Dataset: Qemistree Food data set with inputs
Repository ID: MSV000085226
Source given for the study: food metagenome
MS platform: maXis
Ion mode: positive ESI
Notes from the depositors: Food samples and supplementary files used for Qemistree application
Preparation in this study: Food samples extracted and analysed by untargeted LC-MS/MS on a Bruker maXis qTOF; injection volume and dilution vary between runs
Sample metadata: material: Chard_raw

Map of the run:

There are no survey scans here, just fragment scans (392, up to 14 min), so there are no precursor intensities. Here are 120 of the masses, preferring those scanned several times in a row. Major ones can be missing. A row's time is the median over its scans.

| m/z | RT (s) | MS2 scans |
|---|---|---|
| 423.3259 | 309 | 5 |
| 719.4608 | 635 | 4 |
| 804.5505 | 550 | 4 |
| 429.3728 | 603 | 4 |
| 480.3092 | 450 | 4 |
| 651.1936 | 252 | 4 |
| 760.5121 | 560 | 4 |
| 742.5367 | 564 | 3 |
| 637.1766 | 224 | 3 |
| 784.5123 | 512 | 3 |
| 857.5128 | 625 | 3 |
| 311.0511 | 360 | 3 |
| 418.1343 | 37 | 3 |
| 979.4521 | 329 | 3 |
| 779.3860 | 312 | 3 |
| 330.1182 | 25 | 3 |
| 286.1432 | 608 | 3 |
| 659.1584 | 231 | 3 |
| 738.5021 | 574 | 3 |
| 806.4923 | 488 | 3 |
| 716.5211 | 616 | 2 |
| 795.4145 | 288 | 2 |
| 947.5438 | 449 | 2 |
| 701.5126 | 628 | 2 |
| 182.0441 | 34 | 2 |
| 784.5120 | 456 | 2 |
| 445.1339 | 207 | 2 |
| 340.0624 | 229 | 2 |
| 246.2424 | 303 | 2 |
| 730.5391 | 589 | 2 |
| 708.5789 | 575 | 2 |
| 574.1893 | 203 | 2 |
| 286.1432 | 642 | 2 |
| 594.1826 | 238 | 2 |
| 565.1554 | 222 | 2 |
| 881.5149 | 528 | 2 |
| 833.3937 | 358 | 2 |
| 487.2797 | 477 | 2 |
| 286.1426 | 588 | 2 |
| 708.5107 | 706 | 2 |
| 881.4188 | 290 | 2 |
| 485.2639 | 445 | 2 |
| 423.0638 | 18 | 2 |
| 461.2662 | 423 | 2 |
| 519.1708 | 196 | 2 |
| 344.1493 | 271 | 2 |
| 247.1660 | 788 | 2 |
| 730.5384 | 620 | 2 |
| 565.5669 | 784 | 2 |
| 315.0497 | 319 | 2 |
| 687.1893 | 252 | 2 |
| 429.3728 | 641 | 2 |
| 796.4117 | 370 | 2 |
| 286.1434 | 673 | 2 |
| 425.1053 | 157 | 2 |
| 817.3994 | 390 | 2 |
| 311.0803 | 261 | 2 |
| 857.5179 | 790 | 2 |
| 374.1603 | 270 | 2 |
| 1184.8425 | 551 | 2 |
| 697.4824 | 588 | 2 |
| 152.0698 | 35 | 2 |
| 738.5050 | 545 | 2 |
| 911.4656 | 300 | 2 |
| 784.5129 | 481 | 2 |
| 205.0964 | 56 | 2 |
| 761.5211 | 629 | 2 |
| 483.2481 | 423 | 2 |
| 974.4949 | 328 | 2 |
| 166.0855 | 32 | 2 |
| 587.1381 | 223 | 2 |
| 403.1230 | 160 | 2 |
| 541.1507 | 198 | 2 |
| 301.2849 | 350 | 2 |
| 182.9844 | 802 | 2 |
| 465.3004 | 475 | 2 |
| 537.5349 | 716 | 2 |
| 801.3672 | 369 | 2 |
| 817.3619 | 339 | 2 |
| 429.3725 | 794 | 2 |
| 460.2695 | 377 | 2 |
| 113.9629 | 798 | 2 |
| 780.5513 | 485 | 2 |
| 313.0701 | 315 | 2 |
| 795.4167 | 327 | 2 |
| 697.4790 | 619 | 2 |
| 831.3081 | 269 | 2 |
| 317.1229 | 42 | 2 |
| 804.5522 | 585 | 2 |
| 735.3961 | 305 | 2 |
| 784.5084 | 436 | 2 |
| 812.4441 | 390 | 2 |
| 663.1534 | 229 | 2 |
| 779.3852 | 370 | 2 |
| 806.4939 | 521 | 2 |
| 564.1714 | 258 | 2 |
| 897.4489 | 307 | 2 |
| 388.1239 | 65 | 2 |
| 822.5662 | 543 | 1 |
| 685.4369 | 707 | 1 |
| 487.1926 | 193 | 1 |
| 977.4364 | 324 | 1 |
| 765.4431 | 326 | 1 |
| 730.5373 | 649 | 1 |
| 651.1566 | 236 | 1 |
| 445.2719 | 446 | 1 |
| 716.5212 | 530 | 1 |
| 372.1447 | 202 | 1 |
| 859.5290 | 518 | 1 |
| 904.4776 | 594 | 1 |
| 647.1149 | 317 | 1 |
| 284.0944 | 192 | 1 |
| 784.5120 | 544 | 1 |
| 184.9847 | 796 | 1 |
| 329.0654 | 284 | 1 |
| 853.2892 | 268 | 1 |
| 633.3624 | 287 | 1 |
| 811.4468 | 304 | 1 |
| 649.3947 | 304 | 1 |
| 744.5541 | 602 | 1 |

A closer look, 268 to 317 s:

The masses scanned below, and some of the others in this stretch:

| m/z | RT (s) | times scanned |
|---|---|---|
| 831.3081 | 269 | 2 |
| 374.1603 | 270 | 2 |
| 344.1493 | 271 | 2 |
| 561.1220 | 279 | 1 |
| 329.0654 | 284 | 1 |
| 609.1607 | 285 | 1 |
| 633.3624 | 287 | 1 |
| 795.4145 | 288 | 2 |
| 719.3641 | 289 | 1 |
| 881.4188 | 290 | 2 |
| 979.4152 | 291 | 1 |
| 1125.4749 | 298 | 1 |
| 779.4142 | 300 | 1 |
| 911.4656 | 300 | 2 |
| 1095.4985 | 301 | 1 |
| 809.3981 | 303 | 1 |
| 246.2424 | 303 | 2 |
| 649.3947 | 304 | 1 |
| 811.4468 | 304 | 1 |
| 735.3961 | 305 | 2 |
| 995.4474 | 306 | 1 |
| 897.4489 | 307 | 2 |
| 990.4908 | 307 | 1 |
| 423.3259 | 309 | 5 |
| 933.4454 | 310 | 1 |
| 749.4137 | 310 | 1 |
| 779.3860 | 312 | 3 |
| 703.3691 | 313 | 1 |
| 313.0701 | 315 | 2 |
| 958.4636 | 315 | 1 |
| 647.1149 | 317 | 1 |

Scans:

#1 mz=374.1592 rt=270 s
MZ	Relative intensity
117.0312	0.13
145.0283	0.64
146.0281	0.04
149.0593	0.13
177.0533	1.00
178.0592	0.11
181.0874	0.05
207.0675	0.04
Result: Ion formula C20H24NO6+; adduct and structure open.
Fragment ions: 145.0283 = C9H5O2+; 149.0593 = C9H9O2+; 177.0533 = C10H9O3+

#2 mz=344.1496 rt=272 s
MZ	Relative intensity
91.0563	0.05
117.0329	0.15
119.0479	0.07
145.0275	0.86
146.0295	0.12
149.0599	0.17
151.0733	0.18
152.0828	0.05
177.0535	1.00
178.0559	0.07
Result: Level 2: n-feruloyl-3-methoxytyramine | C19H21NO5 | [M+H]+ | COc1cc(C=CC(O)=NCCc2ccc(O)c(OC)c2)ccc1O. Compound class: Cinnamic acids and derivatives.
Fragment ions: 117.0329 = C8H5O+; 119.0479 = C8H7O+; 145.0275 = C9H5O2+; 149.0599 = C9H9O2+; 177.0535 = C10H9O3+

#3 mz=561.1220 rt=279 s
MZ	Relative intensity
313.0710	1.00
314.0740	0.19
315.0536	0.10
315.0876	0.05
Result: Ion formula C26H25O14+; adduct and structure open.
Fragment ions: 313.0710 = C17H13O6+; 315.0536 = C9H15O12+

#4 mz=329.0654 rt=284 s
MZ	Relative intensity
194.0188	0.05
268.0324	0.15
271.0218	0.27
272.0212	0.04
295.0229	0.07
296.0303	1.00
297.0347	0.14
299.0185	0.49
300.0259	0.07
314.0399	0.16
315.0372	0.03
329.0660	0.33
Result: C17H13O7+; most likely C17H12O7 as [M+H]+. No structure assigned. Likely class: Isoflavonoids.
Fragment ions: 314.0399 = C16H10O7+•; 329.0660 = C17H13O7+ (precursor)

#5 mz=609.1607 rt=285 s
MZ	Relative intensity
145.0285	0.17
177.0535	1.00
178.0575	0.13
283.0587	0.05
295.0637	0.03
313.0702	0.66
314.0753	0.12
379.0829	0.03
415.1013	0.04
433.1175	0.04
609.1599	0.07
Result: C31H29O13+; most likely C31H28O13 as [M+H]+. No structure assigned. Likely class: Flavonoids.
Fragment ions: 145.0285 = C9H5O2+; 177.0535 = C10H9O3+; 283.0587 = C16H11O5+; 313.0702 = C17H13O6+; 609.1599 = C31H29O13+ (precursor)
Ranked candidates for C31H28O13 [M+H]+: 26% COc1cc(C=CC(=O)OC2C(c3c(O)cc(O)c4c(=O)cc(-c5ccc(O)cc5)oc34)OC(CO)C(O)C2O)ccc1O; 7% Vitexin 2''-O-(E)-ferulate, COc1cc(C=CC(=O)OC2C(c3c(O)cc4oc(-c5ccc(O)cc5)cc(=O)c4c3O)OC(CO)C(O)C2O)ccc1O; 67% other

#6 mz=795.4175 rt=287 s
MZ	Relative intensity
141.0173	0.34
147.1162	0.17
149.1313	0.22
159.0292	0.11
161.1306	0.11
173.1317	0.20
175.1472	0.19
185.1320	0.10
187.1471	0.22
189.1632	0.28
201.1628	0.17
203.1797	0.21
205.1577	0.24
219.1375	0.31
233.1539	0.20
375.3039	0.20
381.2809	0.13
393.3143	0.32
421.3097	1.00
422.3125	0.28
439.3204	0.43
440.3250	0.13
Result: Tentatively C=C1CCC2(C(=O)OC3OC(CO)C(O)C(O)C3O)CCC3(C)C(=CCC4C5(C)CCC(OC6OC(C(=O)O)C(O)C(O)C6O)C(C)(CO)C5CCC43C)C2C1 or a related isomer (C41H62O15, [M+H]+).
Fragment ions: 141.0173 = C6H5O4+; 147.1162 = C11H15+; 149.1313 = C11H17+; 159.0292 = C6H7O5+; 161.1306 = C12H17+; 173.1317 = C13H17+; 175.1472 = C13H19+; 185.1320 = C14H17+; 187.1471 = C14H19+; 189.1632 = C14H21+; 201.1628 = C15H21+; 203.1797 = C15H23+; 205.1577 = C14H21O+; 219.1375 = C14H19O2+; 233.1539 = C15H21O2+; 375.3039 = C28H39+; 381.2809 = C19H41O7+; 393.3143 = C28H41O+; 421.3097 = C29H41O2+; 439.3204 = C29H43O3+

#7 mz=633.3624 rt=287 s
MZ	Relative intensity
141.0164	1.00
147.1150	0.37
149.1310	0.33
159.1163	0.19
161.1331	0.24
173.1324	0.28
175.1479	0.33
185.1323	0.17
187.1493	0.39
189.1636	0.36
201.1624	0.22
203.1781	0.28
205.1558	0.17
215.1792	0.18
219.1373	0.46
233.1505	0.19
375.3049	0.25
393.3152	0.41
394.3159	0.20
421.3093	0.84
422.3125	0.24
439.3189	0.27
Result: C35H53O10+; most likely C35H52O10 as [M+H]+. No structure assigned.
Fragment ions: 141.0164 = C6H5O4+; 147.1150 = C11H15+; 149.1310 = C11H17+; 159.1163 = C12H15+; 173.1324 = C13H17+; 175.1479 = C13H19+; 185.1323 = C14H17+; 189.1636 = C14H21+; 201.1624 = C15H21+; 203.1781 = C15H23+; 215.1792 = C16H23+; 219.1373 = C14H19O2+; 375.3049 = C28H39+; 393.3152 = C28H41O+; 421.3093 = C29H41O2+; 439.3189 = C29H43O3+

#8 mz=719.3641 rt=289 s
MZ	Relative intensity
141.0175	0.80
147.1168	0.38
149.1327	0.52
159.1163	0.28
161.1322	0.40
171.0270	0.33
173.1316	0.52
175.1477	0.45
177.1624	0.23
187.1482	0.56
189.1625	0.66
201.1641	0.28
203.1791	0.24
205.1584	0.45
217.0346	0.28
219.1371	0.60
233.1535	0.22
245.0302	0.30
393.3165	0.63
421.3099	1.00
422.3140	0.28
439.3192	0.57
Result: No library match. Formula candidates: C38H55O13+, score 0.28. Small ions: 173.1316 C13H17+, 161.1322 C12H17+, 159.1163 C12H15+, 149.1327 C11H17+, 147.1168 C11H15+.

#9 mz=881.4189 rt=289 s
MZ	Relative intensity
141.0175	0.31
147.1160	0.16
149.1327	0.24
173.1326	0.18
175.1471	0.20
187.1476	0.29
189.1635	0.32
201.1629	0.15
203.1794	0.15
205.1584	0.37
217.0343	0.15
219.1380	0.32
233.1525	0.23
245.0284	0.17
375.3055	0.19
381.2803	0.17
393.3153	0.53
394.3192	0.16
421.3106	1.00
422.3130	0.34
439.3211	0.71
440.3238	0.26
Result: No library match. No confident formula. Small ions: 173.1326 C13H17+, 149.1327 C11H17+, 147.1160 C11H15+.

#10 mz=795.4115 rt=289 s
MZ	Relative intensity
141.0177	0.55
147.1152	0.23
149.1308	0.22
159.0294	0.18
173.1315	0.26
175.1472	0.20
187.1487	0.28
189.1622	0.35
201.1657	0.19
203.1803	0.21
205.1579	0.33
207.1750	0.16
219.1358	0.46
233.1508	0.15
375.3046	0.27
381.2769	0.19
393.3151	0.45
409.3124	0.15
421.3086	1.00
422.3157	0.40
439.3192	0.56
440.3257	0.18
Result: Tentatively C=C1CCC2(C(=O)OC3OC(CO)C(O)C(O)C3O)CCC3(C)C(=CCC4C5(C)CCC(OC6OC(C(=O)O)C(O)C(O)C6O)C(C)(CO)C5CCC43C)C2C1 or a related isomer (C41H62O15, [M+H]+).
Fragment ions: 141.0177 = C6H5O4+; 147.1152 = C11H15+; 149.1308 = C11H17+; 173.1315 = C13H17+; 175.1472 = C13H19+; 189.1622 = C14H21+; 205.1579 = C14H21O+; 219.1358 = C14H19O2+; 233.1508 = C15H21O2+; 375.3046 = C28H39+; 381.2769 = C26H37O2+; 393.3151 = C28H41O+; 409.3124 = C21H45O7+; 421.3086 = C29H41O2+; 422.3157 = C29H42O2+•; 439.3192 = C29H43O3+; 440.3257 = C29H44O3+•

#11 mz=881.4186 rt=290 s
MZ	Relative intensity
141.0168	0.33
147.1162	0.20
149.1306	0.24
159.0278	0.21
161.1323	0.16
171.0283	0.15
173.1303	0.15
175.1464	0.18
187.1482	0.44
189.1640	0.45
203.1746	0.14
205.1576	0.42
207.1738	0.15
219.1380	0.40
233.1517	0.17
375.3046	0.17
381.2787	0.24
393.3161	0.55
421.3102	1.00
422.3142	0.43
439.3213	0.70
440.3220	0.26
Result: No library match. No confident formula. Small ions: 161.1323 C12H17+, 147.1162 C11H15+.

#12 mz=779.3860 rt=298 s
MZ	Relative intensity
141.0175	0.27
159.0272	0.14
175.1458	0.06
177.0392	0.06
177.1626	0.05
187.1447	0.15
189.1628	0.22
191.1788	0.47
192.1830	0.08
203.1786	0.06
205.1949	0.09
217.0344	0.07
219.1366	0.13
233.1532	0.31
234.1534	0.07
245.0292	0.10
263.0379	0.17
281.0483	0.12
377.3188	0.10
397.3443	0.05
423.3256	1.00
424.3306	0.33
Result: Ion formula probably C40H59O15+.
Fragment ions: 141.0175 = C6H5O4+; 159.0272 = C6H7O5+; 177.0392 = C6H9O6+; 177.1626 = C13H21+; 189.1628 = C14H21+; 191.1788 = C14H23+; 203.1786 = C15H23+; 205.1949 = C15H25+; 217.0344 = C8H9O7+; 219.1366 = C14H19O2+; 233.1532 = C15H21O2+; 245.0292 = C9H9O8+; 263.0379 = C9H11O9+; 281.0483 = C9H13O10+; 377.3188 = C28H41+; 397.3443 = C28H45O+; 423.3256 = C29H43O2+

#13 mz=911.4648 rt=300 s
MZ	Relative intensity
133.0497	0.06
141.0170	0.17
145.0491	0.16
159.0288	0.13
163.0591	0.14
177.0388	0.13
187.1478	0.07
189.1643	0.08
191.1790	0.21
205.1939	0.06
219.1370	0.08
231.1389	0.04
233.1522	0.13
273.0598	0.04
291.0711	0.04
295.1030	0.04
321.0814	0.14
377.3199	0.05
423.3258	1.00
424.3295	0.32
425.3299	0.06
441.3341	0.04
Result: Ion formula probably C46H71O18+.
Fragment ions: 133.0497 = C5H9O4+; 141.0170 = C6H5O4+; 145.0491 = C6H9O4+; 159.0288 = C6H7O5+; 163.0591 = C6H11O5+; 177.0388 = C6H9O6+; 187.1478 = C14H19+; 191.1790 = C14H23+; 205.1939 = C15H25+; 219.1370 = C14H19O2+; 233.1522 = C15H21O2+; 273.0598 = C11H13O8+; 291.0711 = C11H15O9+; 295.1030 = C11H19O9+; 321.0814 = C12H17O10+; 377.3199 = C28H41+; 423.3258 = C29H43O2+

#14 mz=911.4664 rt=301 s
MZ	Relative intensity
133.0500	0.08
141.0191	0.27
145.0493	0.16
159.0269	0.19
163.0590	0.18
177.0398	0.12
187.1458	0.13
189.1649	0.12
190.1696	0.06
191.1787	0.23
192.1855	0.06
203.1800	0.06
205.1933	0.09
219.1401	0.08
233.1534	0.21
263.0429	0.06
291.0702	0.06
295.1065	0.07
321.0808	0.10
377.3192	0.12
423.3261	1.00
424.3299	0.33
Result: Ion formula probably C46H71O18+.
Fragment ions: 133.0500 = C5H9O4+; 145.0493 = C6H9O4+; 159.0269 = C6H7O5+; 163.0590 = C6H11O5+; 187.1458 = C14H19+; 191.1787 = C14H23+; 205.1933 = C15H25+; 233.1534 = C15H21O2+; 291.0702 = C11H15O9+; 321.0808 = C12H17O10+; 377.3192 = C28H41+; 423.3261 = C29H43O2+

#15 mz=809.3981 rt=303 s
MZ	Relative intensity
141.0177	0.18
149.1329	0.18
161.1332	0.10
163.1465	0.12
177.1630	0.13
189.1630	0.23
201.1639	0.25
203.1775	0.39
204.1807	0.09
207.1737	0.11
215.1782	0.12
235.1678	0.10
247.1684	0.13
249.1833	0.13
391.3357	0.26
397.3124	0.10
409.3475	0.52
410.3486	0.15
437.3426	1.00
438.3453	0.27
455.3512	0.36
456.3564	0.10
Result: Ion formula probably C41H61O16+.
Fragment ions: 141.0177 = C6H5O4+; 149.1329 = C11H17+; 163.1465 = C12H19+; 177.1630 = C13H21+; 189.1630 = C14H21+; 201.1639 = C15H21+; 203.1775 = C15H23+; 207.1737 = C14H23O+; 215.1782 = C16H23+; 235.1678 = C15H23O2+; 247.1684 = C16H23O2+; 249.1833 = C16H25O2+; 391.3357 = C29H43+; 409.3475 = C29H45O+; 437.3426 = C23H49O7+; 455.3512 = C30H47O3+
Ranked candidates for C41H60O16 [M+H]+: 13% CC1(C)CCC2(C(=O)O)CCC3(C)C(=CCC4C5(C)CCC(OC6OC(C(=O)O)C7OC(O)(C(=O)O)C(OCC(=O)O)OC7C6O)C(C)(CO)C5CCC43C)C2C1 (in silico); 87% other

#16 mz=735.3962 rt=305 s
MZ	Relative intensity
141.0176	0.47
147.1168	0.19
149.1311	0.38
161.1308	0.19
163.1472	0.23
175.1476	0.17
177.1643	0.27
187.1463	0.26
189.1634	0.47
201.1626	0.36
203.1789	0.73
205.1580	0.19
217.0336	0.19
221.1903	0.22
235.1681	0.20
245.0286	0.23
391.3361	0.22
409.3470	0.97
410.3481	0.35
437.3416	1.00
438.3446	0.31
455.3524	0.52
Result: C39H59O13+; most likely C39H58O13 as [M+H]+. No structure assigned. Likely class: Prenol lipids.
Fragment ions: 141.0176 = C6H5O4+; 147.1168 = C11H15+; 149.1311 = C11H17+; 161.1308 = C12H17+; 163.1472 = C12H19+; 175.1476 = C13H19+; 187.1463 = C14H19+; 189.1634 = C14H21+; 201.1626 = C15H21+; 203.1789 = C15H23+; 205.1580 = C14H21O+; 217.0336 = C8H9O7+; 221.1903 = C15H25O+; 235.1681 = C15H23O2+; 245.0286 = C9H9O8+; 391.3361 = C29H43+; 409.3470 = C29H45O+; 437.3416 = C30H45O2+; 455.3524 = C30H47O3+

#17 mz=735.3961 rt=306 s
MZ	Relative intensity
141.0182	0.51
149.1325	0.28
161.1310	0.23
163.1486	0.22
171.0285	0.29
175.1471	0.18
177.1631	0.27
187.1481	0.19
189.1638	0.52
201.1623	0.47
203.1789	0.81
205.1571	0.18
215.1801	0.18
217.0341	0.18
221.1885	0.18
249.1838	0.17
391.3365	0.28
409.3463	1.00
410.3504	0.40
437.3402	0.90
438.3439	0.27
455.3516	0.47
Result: C39H59O13+; most likely C39H58O13 as [M+H]+. No structure assigned. Likely class: Prenol lipids.
Fragment ions: 141.0182 = C6H5O4+; 149.1325 = C11H17+; 161.1310 = C12H17+; 171.0285 = C7H7O5+; 175.1471 = C13H19+; 177.1631 = C13H21+; 187.1481 = C14H19+; 189.1638 = C14H21+; 201.1623 = C15H21+; 203.1789 = C15H23+; 205.1571 = C14H21O+; 217.0341 = C8H9O7+; 221.1885 = C15H25O+; 249.1838 = C16H25O2+; 391.3365 = C29H43+; 409.3463 = C29H45O+; 437.3402 = C30H45O2+; 455.3516 = C30H47O3+

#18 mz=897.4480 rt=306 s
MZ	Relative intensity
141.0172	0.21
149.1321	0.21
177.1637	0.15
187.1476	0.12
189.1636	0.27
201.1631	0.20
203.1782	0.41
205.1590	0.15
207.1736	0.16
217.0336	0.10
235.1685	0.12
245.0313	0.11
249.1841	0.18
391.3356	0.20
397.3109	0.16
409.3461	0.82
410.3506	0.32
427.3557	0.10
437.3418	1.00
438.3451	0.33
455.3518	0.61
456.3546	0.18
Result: Ion formula probably C45H69O18+. Likely class: Prenol lipids.
Fragment ions: 141.0172 = C6H5O4+; 149.1321 = C11H17+; 177.1637 = C13H21+; 187.1476 = C14H19+; 189.1636 = C14H21+; 201.1631 = C15H21+; 203.1782 = C15H23+; 205.1590 = C14H21O+; 207.1736 = C14H23O+; 217.0336 = C8H9O7+; 235.1685 = C15H23O2+; 249.1841 = C16H25O2+; 391.3356 = C29H43+; 397.3109 = C27H41O2+; 409.3461 = C29H45O+; 427.3557 = C29H47O2+; 437.3418 = C30H45O2+; 455.3518 = C30H47O3+

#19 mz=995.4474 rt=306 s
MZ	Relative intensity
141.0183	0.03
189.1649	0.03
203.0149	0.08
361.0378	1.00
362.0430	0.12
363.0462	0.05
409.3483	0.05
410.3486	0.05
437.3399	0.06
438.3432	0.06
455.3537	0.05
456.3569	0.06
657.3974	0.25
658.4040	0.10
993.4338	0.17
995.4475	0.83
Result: Tentatively CC1(C)CCC2(C(=O)OC3OC(CO)C(O)C(O)C3O)CCC3(C)C(=CCC4C5(C)CCC(OC6OC(C(=O)O)C(O)C(OC(OCC(=O)O)C(O)C(=O)O)C6O)C(C)(CO)C5CCC43C)C2C1 or a related isomer (C47H72O21, [M+Na]+).
Fragment ions: 203.0149 = C5H8NaO7+; 995.4475 = C47H72NaO21+ (precursor)
Ranked candidates for C47H72O21 [M+Na]+: 28% CC1(C)CCC2(C(=O)OC3OC(CO)C(O)C(O)C3O)CCC3(C)C(=CCC4C5(C)CCC(OC6OC(C(=O)O)C(O)C(OC(OCC(=O)O)C(O)C(=O)O)C6O)C(C)(CO)C5CCC43C)C2C1; 72% other

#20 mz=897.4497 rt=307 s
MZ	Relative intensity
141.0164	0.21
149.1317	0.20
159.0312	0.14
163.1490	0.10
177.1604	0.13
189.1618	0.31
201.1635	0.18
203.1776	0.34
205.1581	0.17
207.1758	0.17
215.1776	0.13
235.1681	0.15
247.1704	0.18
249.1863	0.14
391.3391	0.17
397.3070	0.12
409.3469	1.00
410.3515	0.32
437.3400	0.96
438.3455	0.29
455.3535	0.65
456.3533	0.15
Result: C45H69O18+; most likely C45H68O18 as [M+H]+. No structure assigned. Likely class: Prenol lipids.
Fragment ions: 141.0164 = C6H5O4+; 149.1317 = C11H17+; 189.1618 = C14H21+; 201.1635 = C15H21+; 203.1776 = C15H23+; 205.1581 = C14H21O+; 215.1776 = C16H23+; 235.1681 = C15H23O2+; 391.3391 = C22H47O5+; 397.3070 = C27H41O2+; 409.3469 = C29H45O+; 437.3400 = C30H45O2+

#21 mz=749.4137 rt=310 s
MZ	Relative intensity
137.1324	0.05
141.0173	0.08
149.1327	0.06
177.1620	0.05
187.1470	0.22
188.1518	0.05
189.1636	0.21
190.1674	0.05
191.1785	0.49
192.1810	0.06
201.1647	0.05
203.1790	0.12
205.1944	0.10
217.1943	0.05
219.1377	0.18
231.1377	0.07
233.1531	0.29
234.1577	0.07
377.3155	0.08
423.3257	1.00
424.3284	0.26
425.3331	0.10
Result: Tentatively Pfaffoside A, CC12CCC3(C(=O)O)C(C1)C1=CCC4C5(C)CCC(OC6OC(C(=O)O)C(O)C(O)C6OC6OCC(O)C(O)C6O)C(C)(C)C5CCC4(C)C1(C)CC23 or a related isomer (C40H60O13, [M+H]+).
Fragment ions: 137.1324 = C10H17+; 141.0173 = C6H5O4+; 149.1327 = C11H17+; 177.1620 = C13H21+; 187.1470 = C14H19+; 189.1636 = C14H21+; 191.1785 = C14H23+; 203.1790 = C15H23+; 205.1944 = C15H25+; 217.1943 = C16H25+; 219.1377 = C14H19O2+; 231.1377 = C15H19O2+; 233.1531 = C15H21O2+; 423.3257 = C29H43O2+
Ranked candidates for C40H60O13 [M+H]+: 36% Pfaffoside A, CC12CCC3(C(=O)O)C(C1)C1=CCC4C5(C)CCC(OC6OC(C(=O)O)C(O)C(O)C6OC6OCC(O)C(O)C6O)C(C)(C)C5CCC4(C)C1(C)CC23; 3% C=C1CCC2(C(=O)O)CCC3(C)C(=CCC4C5(C)CCC(OC6OC(C(=O)O)C(O)C(OC7OCC(O)C(O)C7O)C6O)C(C)(C)C5CCC43C)C2C1; 61% other

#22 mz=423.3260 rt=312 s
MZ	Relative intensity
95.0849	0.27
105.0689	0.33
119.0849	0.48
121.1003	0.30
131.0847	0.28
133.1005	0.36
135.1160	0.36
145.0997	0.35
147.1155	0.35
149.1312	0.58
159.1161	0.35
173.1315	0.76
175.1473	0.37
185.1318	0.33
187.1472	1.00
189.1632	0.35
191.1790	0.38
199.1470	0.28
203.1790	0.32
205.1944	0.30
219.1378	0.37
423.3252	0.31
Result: Ion formula C29H43O2+; adduct and structure open. A better scan would help confirm this.
Fragment ions: 95.0849 = C7H11+; 105.0689 = C8H9+; 119.0849 = C9H11+; 121.1003 = C9H13+; 131.0847 = C10H11+; 133.1005 = C10H13+; 135.1160 = C10H15+; 145.0997 = C11H13+; 147.1155 = C11H15+; 149.1312 = C11H17+; 159.1161 = C12H15+; 173.1315 = C13H17+; 175.1473 = C13H19+; 185.1318 = C14H17+; 187.1472 = C14H19+; 189.1632 = C14H21+; 191.1790 = C14H23+; 199.1470 = C15H19+; 203.1790 = C15H23+; 205.1944 = C15H25+; 219.1378 = C14H19O2+; 423.3252 = C29H43O2+ (precursor)

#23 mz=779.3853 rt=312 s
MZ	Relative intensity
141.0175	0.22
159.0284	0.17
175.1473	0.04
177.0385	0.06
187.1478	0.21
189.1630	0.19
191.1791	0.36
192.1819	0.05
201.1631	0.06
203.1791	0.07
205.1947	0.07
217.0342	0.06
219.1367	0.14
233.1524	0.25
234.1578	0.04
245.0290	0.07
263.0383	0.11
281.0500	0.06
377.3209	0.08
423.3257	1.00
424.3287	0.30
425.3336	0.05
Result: Ion formula probably C40H59O15+.
Fragment ions: 141.0175 = C6H5O4+; 159.0284 = C6H7O5+; 177.0385 = C6H9O6+; 187.1478 = C14H19+; 189.1630 = C14H21+; 191.1791 = C14H23+; 201.1631 = C15H21+; 203.1791 = C15H23+; 205.1947 = C15H25+; 217.0342 = C8H9O7+; 219.1367 = C14H19O2+; 233.1524 = C15H21O2+; 245.0290 = C9H9O8+; 263.0383 = C9H11O9+; 281.0500 = C9H13O10+; 377.3209 = C28H41+; 423.3257 = C29H43O2+

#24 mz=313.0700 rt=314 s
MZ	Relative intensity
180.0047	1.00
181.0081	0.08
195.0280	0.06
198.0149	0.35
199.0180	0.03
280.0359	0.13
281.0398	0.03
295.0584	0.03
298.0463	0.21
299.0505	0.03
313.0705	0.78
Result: Tentatively Betavulgarin, COc1c2c(cc3occ(-c4ccccc4O)c(=O)c13)OCO2 or a related isomer (C17H12O6, [M+H]+).
Fragment ions: 195.0280 = C9H7O5+; 198.0149 = C8H6O6+•; 298.0463 = C16H10O6+•; 313.0705 = C17H13O6+ (precursor)
Ranked candidates for C17H12O6 [M+H]+: 40% Betavulgarin, COc1c2c(cc3occ(-c4ccccc4O)c(=O)c13)OCO2; 60% other

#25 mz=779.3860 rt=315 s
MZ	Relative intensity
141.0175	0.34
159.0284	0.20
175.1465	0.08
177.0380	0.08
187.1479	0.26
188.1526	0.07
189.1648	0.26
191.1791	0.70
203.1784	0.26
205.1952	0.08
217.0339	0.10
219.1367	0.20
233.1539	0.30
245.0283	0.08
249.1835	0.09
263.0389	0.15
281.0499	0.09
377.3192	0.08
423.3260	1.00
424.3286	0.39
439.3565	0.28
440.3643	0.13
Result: Ion formula probably C40H59O15+.
Fragment ions: 141.0175 = C6H5O4+; 159.0284 = C6H7O5+; 175.1465 = C13H19+; 177.0380 = C6H9O6+; 187.1479 = C14H19+; 191.1791 = C14H23+; 203.1784 = C15H23+; 205.1952 = C15H25+; 217.0339 = C8H9O7+; 219.1367 = C14H19O2+; 233.1539 = C15H21O2+; 245.0283 = C9H9O8+; 249.1835 = C16H25O2+; 263.0389 = C9H11O9+; 281.0499 = C9H13O10+; 377.3192 = C28H41+; 423.3260 = C29H43O2+; 439.3565 = C30H47O2+; 440.3643 = C30H48O2+•

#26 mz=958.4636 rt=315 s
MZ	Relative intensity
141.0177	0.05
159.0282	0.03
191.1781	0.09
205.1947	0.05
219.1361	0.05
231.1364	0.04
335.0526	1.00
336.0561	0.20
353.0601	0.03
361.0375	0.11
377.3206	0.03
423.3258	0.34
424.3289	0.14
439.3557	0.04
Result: C46H72NO20+; most likely C46H68O20 as [M+NH4]+. No structure assigned.
Fragment ions: 141.0177 = C6H5O4+; 191.1781 = C14H23+; 205.1947 = C15H25+; 219.1361 = C14H19O2+; 231.1364 = C15H19O2+; 335.0526 = C19H11O6+; 361.0375 = C13H13O12+; 423.3258 = C29H43O2+

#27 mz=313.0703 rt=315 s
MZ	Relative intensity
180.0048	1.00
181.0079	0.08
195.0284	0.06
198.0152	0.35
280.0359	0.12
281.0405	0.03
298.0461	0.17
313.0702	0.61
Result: Tentatively Betavulgarin, COc1c2c(cc3occ(-c4ccccc4O)c(=O)c13)OCO2 or a related isomer (C17H12O6, [M+H]+).
Fragment ions: 195.0284 = C9H7O5+; 198.0152 = C8H6O6+•; 298.0461 = C16H10O6+•; 313.0702 = C17H13O6+ (precursor)
Ranked candidates for C17H12O6 [M+H]+: 40% Betavulgarin, COc1c2c(cc3occ(-c4ccccc4O)c(=O)c13)OCO2; 60% other

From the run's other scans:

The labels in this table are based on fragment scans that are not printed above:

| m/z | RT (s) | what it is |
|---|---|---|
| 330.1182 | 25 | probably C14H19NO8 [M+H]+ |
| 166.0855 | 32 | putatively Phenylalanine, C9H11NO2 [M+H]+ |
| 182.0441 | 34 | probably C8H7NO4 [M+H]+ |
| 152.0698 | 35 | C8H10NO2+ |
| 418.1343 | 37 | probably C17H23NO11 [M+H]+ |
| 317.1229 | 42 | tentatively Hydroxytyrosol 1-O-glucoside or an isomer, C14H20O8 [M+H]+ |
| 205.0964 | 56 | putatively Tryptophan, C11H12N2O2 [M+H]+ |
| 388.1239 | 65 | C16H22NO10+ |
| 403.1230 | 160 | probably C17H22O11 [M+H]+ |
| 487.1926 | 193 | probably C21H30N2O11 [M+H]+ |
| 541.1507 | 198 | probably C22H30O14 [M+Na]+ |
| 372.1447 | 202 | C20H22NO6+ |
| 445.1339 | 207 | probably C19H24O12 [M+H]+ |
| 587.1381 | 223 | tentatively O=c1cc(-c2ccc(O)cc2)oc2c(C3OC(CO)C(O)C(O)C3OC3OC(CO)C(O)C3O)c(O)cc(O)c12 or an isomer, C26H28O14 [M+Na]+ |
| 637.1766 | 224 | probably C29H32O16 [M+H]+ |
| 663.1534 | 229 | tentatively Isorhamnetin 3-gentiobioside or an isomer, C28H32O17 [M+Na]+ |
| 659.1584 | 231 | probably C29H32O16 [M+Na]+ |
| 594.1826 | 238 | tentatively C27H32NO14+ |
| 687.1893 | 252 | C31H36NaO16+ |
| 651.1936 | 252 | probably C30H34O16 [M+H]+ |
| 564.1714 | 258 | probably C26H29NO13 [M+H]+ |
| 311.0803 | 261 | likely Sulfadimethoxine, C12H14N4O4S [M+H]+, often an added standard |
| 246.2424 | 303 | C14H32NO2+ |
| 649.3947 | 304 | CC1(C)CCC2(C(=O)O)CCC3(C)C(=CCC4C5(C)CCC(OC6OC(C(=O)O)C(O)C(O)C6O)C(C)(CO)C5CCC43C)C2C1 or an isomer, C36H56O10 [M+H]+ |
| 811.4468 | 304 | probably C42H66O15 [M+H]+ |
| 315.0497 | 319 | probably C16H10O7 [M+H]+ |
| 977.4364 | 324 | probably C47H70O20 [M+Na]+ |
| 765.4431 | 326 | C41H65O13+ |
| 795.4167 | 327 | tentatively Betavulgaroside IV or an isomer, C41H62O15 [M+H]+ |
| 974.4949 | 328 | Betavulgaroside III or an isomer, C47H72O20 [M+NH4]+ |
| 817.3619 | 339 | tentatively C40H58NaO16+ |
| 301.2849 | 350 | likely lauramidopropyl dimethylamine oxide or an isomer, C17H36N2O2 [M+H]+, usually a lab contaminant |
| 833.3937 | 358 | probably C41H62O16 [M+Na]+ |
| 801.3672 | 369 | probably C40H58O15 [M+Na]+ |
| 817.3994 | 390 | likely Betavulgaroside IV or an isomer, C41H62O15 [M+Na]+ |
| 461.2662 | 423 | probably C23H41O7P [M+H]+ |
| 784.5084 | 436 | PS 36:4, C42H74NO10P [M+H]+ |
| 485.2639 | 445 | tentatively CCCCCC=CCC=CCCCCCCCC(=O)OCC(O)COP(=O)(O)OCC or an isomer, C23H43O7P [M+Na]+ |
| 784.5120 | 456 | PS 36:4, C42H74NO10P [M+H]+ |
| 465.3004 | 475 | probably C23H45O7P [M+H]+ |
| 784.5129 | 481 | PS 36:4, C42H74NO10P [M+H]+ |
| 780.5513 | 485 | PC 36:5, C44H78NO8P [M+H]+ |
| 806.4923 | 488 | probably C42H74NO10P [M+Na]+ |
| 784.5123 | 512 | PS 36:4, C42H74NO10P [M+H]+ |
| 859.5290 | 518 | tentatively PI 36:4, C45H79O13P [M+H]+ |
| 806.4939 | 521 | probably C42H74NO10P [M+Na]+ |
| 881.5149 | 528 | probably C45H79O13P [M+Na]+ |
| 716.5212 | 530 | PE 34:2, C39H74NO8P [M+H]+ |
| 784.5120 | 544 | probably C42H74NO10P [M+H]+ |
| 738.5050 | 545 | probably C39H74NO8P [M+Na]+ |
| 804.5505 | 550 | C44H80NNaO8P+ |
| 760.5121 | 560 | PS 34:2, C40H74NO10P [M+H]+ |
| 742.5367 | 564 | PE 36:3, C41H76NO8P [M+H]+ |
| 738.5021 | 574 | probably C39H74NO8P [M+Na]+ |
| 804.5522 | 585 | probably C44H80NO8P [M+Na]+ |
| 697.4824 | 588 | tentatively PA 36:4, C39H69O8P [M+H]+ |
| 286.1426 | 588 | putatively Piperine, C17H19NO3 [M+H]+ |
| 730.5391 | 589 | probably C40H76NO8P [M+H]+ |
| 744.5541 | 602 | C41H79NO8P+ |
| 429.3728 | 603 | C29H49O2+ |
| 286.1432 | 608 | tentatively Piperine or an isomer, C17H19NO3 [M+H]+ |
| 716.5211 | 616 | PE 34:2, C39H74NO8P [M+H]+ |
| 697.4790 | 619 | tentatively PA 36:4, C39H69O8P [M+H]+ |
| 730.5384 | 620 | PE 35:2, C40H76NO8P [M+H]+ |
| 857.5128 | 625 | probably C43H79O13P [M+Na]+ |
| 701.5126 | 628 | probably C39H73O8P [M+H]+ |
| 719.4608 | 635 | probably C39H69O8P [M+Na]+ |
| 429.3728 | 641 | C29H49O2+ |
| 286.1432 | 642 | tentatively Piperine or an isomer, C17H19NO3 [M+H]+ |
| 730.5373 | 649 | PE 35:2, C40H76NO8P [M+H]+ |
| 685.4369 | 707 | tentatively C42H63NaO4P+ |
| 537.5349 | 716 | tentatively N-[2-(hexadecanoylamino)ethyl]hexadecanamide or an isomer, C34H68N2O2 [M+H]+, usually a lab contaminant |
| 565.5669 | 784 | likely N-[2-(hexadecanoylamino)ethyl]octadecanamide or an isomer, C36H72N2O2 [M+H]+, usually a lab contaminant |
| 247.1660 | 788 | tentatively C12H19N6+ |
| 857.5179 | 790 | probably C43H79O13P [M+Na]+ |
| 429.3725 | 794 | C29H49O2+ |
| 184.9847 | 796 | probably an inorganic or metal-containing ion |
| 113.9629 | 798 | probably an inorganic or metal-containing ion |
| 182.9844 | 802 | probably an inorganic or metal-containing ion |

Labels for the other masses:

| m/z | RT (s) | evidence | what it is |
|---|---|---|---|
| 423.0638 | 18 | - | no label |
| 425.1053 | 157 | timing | probably [M+Na]+ of the molecule that gives 403.1230 (C17H22O11) |
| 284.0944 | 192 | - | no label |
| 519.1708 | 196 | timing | probably [M+H]+ of the molecule that gives 541.1507 (C22H30O14) |
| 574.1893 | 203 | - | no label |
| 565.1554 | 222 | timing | probably [M+H]+ of the molecule that gives 587.1381 (C26H28O14) |
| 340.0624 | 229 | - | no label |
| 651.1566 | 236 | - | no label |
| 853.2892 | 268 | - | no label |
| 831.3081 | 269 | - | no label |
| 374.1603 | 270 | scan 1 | C20H24NO6+ |
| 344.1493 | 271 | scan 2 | putatively n-feruloyl-3-methoxytyramine, C19H21NO5 [M+H]+ |
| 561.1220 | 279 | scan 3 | C26H25O14+ |
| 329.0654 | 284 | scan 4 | probably C17H12O7 [M+H]+ |
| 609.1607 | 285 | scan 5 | probably C31H28O13 [M+H]+ |
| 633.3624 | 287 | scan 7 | probably C35H52O10 [M+H]+ |
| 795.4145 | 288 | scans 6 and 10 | tentatively C=C1CCC2(C(=O)OC3OC(CO)C(O)C(O)C3O)CCC3(C)C(=CCC4C5(C)CCC(OC6OC(C(=O)O)C(O)C(O)C6O)C(C)(CO)C5CCC43C)C2C1 or an isomer, C41H62O15 [M+H]+ |
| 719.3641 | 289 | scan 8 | no label |
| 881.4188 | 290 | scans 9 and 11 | no label |
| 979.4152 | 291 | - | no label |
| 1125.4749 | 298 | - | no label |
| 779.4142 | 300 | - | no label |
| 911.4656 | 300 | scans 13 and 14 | tentatively C46H71O18+ |
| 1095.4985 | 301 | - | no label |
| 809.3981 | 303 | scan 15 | tentatively C41H61O16+ |
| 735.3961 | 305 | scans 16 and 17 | probably C39H58O13 [M+H]+ |
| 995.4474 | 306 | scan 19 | tentatively CC1(C)CCC2(C(=O)OC3OC(CO)C(O)C(O)C3O)CCC3(C)C(=CCC4C5(C)CCC(OC6OC(C(=O)O)C(O)C(OC(OCC(=O)O)C(O)C(=O)O)C6O)C(C)(CO)C5CCC43C)C2C1 or an isomer, C47H72O21 [M+Na]+ |
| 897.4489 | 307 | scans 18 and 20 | probably C45H68O18 [M+H]+ |
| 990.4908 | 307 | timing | probably [M+NH4]+ of the molecule that gives 995.4474 (C47H72O21) |
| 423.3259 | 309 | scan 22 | probably C29H43O2+ |
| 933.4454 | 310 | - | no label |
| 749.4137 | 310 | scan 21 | tentatively Pfaffoside A or an isomer, C40H60O13 [M+H]+ |
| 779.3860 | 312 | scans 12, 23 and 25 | tentatively C40H59O15+ |
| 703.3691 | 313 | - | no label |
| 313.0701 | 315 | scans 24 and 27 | tentatively Betavulgarin or an isomer, C17H12O6 [M+H]+ |
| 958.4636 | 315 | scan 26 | probably C46H68O20 [M+NH4]+ |
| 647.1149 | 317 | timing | probably [2M+Na]+ of the molecule that gives 313.0701 (tentatively Betavulgarin or an isomer) |
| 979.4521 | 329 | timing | probably [M+Na]+ of the molecule that gives 974.4949 (Betavulgaroside III or an isomer) |
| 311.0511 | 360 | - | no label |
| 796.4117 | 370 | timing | probably [M+NH4]+ of the molecule that gives 801.3672 (C40H58O15) |
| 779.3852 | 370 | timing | probably [M+H]+ of the molecule that gives 801.3672 (C40H58O15) |
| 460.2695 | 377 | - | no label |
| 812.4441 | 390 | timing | probably [M+NH4]+ of the molecule that gives 817.3994 (likely Betavulgaroside IV or an isomer) |
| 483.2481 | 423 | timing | probably [M+Na]+ of the molecule that gives 461.2662 (C23H41O7P) |
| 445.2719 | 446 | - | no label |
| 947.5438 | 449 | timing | probably [2M+Na]+ of the molecule that gives 485.2639 (tentatively CCCCCC=CCC=CCCCCCCCC(=O)OCC(O)COP(=O)(O)OCC or an isomer) |
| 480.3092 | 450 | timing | probably [M+NH4]+ of the molecule that gives 485.2639 (tentatively CCCCCC=CCC=CCCCCCCCC(=O)OCC(O)COP(=O)(O)OCC or an isomer) |
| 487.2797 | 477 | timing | probably [M+Na]+ of the molecule that gives 465.3004 (C23H45O7P) |
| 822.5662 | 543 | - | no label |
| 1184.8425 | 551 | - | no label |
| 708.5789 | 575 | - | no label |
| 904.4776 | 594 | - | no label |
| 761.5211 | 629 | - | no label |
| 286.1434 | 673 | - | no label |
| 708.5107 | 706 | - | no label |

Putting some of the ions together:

- At 160 s, 2 masses probably come from one molecule, C17H22O11: 403.1230 [M+H]+ and 425.1053 [M+Na]+.
- At 198 s, 2 masses probably come from one molecule, C22H30O14: 541.1507 [M+Na]+ and 519.1708 [M+H]+.
- At 223 s, 2 masses probably come from one molecule, tentatively O=c1cc(-c2ccc(O)cc2)oc2c(C3OC(CO)C(O)C(O)C3OC3OC(CO)C(O)C3O)c(O)cc(O)c12 or an isomer (C26H28O14): 587.1381 [M+Na]+ and 565.1554 [M+H]+.
- At 306 s, 2 masses probably come from one molecule, tentatively CC1(C)CCC2(C(=O)OC3OC(CO)C(O)C(O)C3O)CCC3(C)C(=CCC4C5(C)CCC(OC6OC(C(=O)O)C(O)C(OC(OCC(=O)O)C(O)C(=O)O)C6O)C(C)(CO)C5CCC43C)C2C1 or an isomer (C47H72O21): 995.4474 [M+Na]+ and 990.4908 [M+NH4]+.
- At 315 s, 2 masses probably come from one molecule, tentatively Betavulgarin or an isomer (C17H12O6): 313.0701 [M+H]+ and 647.1149 [2M+Na]+.
- At 328 s, 2 masses probably come from one molecule, Betavulgaroside III or an isomer (C47H72O20): 974.4949 [M+NH4]+ and 979.4521 [M+Na]+.
- At 369 s, 3 masses probably come from one molecule, C40H58O15: 801.3672 [M+Na]+, 779.3852 [M+H]+ and 796.4117 [M+NH4]+.
- At 390 s, 2 masses probably come from one molecule, likely Betavulgaroside IV or an isomer (C41H62O15): 817.3994 [M+Na]+ and 812.4441 [M+NH4]+.
- At 423 s, 2 masses probably come from one molecule, C23H41O7P: 461.2662 [M+H]+ and 483.2481 [M+Na]+.
- At 445 s, 3 masses probably come from one molecule, tentatively CCCCCC=CCC=CCCCCCCCC(=O)OCC(O)COP(=O)(O)OCC or an isomer (C23H43O7P): 485.2639 [M+Na]+, 480.3092 [M+NH4]+ and 947.5438 [2M+Na]+.
- At 475 s, 2 masses probably come from one molecule, C23H45O7P: 465.3004 [M+H]+ and 487.2797 [M+Na]+.